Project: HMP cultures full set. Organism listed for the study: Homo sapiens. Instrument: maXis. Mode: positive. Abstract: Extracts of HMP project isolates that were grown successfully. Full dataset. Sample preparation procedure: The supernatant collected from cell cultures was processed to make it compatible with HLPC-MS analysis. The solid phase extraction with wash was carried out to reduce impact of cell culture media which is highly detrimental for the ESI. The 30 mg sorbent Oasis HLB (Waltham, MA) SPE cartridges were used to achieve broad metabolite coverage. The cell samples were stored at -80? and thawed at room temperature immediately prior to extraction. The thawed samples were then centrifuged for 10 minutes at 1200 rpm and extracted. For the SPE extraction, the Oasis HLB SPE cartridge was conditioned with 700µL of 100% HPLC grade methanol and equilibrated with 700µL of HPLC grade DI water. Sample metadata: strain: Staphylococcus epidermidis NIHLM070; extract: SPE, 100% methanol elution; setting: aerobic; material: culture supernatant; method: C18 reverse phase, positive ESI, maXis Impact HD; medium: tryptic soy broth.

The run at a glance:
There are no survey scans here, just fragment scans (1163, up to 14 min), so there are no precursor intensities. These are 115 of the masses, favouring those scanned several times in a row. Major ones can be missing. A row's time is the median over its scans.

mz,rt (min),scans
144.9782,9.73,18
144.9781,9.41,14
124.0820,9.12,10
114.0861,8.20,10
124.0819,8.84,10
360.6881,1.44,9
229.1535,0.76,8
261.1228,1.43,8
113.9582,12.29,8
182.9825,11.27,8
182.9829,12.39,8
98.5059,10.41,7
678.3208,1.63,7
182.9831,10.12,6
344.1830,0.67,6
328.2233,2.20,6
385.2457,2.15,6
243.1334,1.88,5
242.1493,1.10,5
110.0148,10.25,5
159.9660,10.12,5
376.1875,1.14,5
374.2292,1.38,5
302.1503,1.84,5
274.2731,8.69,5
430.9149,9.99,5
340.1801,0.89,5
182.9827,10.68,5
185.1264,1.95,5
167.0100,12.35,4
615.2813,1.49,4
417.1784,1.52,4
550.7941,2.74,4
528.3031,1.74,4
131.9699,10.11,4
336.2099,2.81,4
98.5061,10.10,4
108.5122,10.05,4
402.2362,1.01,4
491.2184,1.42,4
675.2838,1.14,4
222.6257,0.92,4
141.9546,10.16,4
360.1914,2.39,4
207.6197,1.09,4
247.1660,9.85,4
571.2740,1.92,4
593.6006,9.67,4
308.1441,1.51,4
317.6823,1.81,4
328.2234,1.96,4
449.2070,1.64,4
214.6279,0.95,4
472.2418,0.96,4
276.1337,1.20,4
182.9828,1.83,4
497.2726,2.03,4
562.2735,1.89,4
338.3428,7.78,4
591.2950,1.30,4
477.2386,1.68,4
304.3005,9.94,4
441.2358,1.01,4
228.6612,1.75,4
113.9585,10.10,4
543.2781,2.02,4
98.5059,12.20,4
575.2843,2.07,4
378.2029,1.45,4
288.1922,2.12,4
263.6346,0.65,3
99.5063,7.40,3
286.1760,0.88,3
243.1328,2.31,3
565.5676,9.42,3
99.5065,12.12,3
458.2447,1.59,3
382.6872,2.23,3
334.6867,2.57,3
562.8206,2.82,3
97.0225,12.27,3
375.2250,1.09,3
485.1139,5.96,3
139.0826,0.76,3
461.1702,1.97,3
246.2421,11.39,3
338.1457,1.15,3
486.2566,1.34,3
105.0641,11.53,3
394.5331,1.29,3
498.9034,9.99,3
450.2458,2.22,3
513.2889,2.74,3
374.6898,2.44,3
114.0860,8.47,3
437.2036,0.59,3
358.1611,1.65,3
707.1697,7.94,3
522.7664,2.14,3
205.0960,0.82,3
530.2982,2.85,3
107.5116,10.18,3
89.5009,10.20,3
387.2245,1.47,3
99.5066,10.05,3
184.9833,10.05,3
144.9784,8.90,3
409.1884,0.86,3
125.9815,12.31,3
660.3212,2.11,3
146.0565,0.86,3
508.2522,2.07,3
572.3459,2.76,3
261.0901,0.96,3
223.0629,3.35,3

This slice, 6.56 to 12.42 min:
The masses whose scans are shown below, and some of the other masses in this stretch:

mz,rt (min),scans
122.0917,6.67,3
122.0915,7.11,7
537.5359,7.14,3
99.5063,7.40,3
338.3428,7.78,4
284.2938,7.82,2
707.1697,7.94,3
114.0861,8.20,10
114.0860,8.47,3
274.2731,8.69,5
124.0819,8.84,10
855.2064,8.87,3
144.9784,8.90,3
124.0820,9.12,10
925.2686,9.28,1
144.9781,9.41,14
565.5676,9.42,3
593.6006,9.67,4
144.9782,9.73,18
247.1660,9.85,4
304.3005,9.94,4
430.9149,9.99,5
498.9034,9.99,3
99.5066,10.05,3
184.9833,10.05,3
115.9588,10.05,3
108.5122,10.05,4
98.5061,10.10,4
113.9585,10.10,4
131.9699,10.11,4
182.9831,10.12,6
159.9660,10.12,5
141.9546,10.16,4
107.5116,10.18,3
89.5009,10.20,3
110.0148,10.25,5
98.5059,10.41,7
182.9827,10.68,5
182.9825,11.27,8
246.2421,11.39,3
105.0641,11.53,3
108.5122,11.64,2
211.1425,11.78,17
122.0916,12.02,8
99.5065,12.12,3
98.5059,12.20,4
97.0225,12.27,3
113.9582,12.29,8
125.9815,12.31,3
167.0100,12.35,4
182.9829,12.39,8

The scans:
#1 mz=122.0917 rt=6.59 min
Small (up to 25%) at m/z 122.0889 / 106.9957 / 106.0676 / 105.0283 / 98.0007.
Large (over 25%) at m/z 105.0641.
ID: Best ion formula, uncertain: C3H12N3O2+. This scan alone may not settle the call.

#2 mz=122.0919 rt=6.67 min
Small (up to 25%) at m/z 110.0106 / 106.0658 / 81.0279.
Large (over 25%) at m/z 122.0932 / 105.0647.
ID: Likely formula C3H11N3O2 ([M+H]+, ion C3H12N3O2+). This scan alone may not settle the call. (p = 0.70).
Peaks:
- 105.0647 C3H9N2O2+ (NH3 lost)
- 122.0932 C3H12N3O2+ (precursor)

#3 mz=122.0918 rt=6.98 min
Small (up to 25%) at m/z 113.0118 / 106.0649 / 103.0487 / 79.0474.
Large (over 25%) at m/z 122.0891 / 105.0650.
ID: Likely formula C3H11N3O2 ([M+H]+, ion C3H12N3O2+). This scan alone may not settle the call. (p = 0.83).
Peaks:
- 105.0650 C3H9N2O2+ (NH3 lost)

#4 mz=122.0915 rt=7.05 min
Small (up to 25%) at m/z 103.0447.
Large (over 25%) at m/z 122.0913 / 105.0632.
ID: Best ion formula, uncertain: C3H12N3O2+. This scan alone may not settle the call.

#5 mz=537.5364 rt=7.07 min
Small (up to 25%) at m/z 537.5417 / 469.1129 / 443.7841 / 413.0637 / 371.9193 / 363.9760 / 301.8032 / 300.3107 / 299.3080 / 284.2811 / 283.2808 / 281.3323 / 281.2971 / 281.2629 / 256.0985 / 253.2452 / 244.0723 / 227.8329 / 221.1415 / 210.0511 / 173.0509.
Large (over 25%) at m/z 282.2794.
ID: Likely formula C34H68N2O2 ([M+H]+, ion C34H69N2O2+). This scan alone may not settle the call. (p = 0.74).
Candidates for C34H68N2O2 [M+H]+, with the chance of each:
- N-[2-(hexadecanoylamino)ethyl]hexadecanamide, CCCCCCCCCCCCCCCC(=O)NCCNC(=O)CCCCCCCCCCCCCCC (21%)
- 2-hexyl-N-[2-(2-hexyldecanoylamino)ethyl]decanamide, CCCCCCCCC(CCCCCC)C(=O)NCCNC(=O)C(CCCCCC)CCCCCCCC (4%)
- other (75%)
Peaks:
- 282.2794 C18H36NO+

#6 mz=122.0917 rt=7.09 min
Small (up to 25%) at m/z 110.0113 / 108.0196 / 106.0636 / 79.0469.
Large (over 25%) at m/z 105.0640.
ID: Best ion formula, uncertain: C3H12N3O2+. This scan alone may not settle the call.

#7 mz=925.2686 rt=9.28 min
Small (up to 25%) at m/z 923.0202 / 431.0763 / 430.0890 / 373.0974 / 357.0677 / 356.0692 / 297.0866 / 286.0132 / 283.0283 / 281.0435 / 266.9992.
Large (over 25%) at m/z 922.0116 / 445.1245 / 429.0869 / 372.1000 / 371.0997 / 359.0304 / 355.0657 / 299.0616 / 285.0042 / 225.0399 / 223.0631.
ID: Reads as siloxane background ion. This scan alone may not settle the call. (p = 0.93)

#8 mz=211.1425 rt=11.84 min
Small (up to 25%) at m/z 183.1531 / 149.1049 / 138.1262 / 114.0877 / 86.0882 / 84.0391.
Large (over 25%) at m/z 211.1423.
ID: Best ion formula, uncertain: C11H19N2O2+. This scan alone may not settle the call.

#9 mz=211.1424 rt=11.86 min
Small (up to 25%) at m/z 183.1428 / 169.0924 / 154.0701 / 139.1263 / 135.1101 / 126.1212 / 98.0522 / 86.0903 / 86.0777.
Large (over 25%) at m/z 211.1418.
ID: Best ion formula, uncertain: C11H19N2O2+. This scan alone may not settle the call.

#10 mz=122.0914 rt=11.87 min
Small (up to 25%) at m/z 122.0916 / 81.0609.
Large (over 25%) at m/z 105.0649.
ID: Likely formula C3H11N3O2 ([M+H]+, ion C3H12N3O2+). This scan alone may not settle the call. (p = 0.76).
Peaks:
- 105.0649 C3H9N2O2+ (NH3 lost)
- 122.0916 C3H12N3O2+ (precursor)

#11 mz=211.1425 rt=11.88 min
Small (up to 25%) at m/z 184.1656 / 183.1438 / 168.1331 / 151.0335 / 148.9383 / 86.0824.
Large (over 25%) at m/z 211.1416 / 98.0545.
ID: The ion is C11H19N2O2+. This scan alone may not settle the call.

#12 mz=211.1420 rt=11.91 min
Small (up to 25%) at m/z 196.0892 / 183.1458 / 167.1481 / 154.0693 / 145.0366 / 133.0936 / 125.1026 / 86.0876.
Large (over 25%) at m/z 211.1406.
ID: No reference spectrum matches. No confident formula. Precursor loses CO to 183.1458, C6H6 to 133.0936.

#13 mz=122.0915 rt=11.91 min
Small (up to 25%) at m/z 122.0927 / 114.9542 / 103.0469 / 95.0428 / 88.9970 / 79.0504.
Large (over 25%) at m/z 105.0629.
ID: Best ion formula, uncertain: C3H12N3O2+. This scan alone may not settle the call.

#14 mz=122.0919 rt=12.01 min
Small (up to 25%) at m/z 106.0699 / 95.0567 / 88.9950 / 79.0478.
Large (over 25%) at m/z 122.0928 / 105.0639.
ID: Best ion formula, uncertain: C3H12N3O2+. This scan alone may not settle the call.

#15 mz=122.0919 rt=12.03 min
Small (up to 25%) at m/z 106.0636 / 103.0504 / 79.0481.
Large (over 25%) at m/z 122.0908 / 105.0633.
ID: Best ion formula, uncertain: C3H12N3O2+. This scan alone may not settle the call.

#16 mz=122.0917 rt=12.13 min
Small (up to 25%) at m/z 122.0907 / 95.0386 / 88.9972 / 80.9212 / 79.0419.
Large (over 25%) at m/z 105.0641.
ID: Best ion formula, uncertain: C3H12N3O2+. This scan alone may not settle the call.

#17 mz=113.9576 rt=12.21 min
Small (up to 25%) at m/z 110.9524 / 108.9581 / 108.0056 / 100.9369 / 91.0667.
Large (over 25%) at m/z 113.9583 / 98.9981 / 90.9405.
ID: Reads as inorganic or metal-containing ion. (p = 0.80)

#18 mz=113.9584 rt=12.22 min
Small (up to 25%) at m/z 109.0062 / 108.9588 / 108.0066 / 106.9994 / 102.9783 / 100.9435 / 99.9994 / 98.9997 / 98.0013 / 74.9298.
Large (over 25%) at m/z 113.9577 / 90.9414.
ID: Reads as inorganic or metal-containing ion. (p = 0.80)

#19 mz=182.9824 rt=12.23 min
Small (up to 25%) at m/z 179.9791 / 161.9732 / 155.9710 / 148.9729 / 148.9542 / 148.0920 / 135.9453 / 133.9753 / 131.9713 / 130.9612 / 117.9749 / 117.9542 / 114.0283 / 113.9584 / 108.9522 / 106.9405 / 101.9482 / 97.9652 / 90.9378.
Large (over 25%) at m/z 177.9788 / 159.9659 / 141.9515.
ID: Reads as inorganic or metal-containing ion. (p = 0.80)

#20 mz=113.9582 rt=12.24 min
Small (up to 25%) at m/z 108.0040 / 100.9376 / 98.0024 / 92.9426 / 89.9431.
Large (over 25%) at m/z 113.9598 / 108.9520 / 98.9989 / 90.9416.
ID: Reads as inorganic or metal-containing ion. This scan alone may not settle the call. (p = 0.67)

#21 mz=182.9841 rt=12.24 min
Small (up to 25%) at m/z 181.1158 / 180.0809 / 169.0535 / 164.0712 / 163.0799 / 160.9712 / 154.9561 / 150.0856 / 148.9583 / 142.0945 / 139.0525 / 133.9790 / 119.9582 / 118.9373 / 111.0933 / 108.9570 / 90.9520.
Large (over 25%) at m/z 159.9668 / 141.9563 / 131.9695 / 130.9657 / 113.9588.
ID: Reads as inorganic or metal-containing ion. This scan alone may not settle the call. (p = 0.78)

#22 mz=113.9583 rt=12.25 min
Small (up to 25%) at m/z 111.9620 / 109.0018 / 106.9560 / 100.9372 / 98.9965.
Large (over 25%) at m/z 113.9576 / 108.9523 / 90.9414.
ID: Reads as inorganic or metal-containing ion. This scan alone may not settle the call. (p = 0.75)

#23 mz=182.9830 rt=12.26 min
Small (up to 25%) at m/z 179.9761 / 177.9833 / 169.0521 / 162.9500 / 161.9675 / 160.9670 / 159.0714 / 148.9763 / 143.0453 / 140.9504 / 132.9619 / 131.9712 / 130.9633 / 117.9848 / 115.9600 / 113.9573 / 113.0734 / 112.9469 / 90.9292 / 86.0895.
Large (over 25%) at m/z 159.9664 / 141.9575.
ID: Reads as inorganic or metal-containing ion. This scan alone may not settle the call. (p = 0.78)

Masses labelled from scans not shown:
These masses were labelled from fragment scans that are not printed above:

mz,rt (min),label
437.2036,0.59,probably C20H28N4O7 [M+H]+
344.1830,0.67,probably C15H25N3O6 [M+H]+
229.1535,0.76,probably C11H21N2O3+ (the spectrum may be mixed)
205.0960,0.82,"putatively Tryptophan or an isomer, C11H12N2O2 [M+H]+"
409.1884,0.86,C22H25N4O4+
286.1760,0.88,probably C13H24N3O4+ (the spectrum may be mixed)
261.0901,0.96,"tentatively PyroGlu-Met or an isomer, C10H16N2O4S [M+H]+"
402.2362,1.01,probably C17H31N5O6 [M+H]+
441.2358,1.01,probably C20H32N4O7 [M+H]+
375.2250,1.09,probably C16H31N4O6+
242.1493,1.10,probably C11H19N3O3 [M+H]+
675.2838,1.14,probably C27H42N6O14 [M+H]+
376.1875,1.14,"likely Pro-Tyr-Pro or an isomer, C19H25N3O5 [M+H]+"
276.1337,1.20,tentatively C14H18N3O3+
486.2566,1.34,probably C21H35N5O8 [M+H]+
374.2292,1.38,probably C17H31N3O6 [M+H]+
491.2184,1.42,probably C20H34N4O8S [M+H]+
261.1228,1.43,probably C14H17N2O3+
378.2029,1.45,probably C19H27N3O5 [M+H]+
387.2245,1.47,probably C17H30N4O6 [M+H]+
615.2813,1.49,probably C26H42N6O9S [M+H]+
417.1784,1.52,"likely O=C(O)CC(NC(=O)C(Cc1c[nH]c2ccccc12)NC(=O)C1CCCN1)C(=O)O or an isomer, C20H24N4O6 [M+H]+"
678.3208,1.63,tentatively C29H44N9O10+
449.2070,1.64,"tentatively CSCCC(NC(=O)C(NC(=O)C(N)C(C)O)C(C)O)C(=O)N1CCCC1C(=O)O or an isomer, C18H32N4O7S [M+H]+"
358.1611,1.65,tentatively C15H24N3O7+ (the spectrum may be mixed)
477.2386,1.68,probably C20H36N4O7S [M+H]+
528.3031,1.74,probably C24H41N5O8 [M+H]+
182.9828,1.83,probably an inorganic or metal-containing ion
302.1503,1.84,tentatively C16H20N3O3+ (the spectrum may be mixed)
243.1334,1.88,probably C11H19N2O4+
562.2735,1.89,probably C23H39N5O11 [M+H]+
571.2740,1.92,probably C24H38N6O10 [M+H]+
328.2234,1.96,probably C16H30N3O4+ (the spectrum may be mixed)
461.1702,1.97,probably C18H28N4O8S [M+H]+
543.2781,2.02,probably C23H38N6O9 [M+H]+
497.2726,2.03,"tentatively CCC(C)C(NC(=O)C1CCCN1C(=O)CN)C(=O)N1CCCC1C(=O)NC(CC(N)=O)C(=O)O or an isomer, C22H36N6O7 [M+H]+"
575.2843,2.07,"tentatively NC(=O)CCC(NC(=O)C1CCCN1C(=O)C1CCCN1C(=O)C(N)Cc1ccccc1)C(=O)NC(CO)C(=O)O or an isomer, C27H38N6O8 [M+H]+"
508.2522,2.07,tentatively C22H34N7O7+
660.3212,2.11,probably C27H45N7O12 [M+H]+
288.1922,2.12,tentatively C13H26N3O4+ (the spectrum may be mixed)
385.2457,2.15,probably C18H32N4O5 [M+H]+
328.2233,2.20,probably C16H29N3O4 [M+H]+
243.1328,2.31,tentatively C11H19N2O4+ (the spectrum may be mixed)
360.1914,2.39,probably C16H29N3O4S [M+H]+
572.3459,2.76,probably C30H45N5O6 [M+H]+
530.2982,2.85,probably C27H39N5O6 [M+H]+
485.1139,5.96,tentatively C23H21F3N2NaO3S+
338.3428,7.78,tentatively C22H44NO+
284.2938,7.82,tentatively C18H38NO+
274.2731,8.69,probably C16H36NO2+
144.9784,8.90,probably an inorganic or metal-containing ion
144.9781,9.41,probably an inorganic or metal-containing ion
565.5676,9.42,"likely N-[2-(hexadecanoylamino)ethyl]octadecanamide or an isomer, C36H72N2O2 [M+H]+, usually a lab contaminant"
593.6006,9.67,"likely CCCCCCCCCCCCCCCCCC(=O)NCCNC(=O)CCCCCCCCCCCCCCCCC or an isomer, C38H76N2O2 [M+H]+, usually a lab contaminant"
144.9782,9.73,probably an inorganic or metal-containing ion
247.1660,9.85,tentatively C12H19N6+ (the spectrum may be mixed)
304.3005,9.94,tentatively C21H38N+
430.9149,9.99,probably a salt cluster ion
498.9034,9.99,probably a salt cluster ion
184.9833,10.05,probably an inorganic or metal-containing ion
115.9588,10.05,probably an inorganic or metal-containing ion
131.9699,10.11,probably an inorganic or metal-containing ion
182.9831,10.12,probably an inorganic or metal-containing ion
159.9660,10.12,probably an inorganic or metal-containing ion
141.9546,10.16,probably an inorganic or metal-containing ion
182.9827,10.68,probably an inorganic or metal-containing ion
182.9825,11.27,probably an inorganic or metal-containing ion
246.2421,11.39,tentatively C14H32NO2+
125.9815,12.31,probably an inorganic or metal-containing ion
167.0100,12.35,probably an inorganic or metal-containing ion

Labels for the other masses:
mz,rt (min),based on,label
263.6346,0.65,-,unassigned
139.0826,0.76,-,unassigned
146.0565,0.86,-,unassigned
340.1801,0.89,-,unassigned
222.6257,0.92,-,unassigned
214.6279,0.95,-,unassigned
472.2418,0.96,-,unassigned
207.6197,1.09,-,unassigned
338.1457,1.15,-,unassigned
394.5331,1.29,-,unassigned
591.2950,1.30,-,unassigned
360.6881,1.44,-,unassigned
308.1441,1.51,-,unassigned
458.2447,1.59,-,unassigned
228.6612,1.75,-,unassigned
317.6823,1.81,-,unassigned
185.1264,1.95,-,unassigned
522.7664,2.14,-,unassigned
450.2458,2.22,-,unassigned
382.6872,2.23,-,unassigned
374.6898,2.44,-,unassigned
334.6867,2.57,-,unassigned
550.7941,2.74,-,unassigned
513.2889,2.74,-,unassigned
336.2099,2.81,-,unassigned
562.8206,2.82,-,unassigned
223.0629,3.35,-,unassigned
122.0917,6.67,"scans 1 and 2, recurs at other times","probably C3H11N3O2 [M+H]+ (perhaps background, or a peak's tail)"
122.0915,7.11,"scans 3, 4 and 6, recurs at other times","probably C3H11N3O2 [M+H]+ (perhaps background, or a peak's tail)"
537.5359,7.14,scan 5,probably C34H68N2O2 [M+H]+
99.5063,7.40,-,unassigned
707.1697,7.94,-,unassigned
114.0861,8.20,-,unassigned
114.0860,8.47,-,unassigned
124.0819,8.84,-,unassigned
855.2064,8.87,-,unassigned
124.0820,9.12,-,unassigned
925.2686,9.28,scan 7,probably a siloxane background ion
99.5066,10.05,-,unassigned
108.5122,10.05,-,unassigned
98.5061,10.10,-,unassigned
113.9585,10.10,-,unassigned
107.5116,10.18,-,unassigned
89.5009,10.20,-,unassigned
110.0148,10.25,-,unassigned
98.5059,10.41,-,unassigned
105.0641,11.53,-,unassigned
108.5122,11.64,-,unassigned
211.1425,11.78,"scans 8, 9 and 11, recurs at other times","tentatively C11H19N2O2+ (perhaps background, or a peak's tail)"
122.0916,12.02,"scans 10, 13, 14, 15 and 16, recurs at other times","probably C3H11N3O2 [M+H]+ (perhaps background, or a peak's tail)"
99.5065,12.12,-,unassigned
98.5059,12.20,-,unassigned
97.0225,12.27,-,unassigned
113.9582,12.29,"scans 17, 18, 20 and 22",probably an inorganic or metal-containing ion
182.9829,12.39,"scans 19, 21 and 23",probably an inorganic or metal-containing ion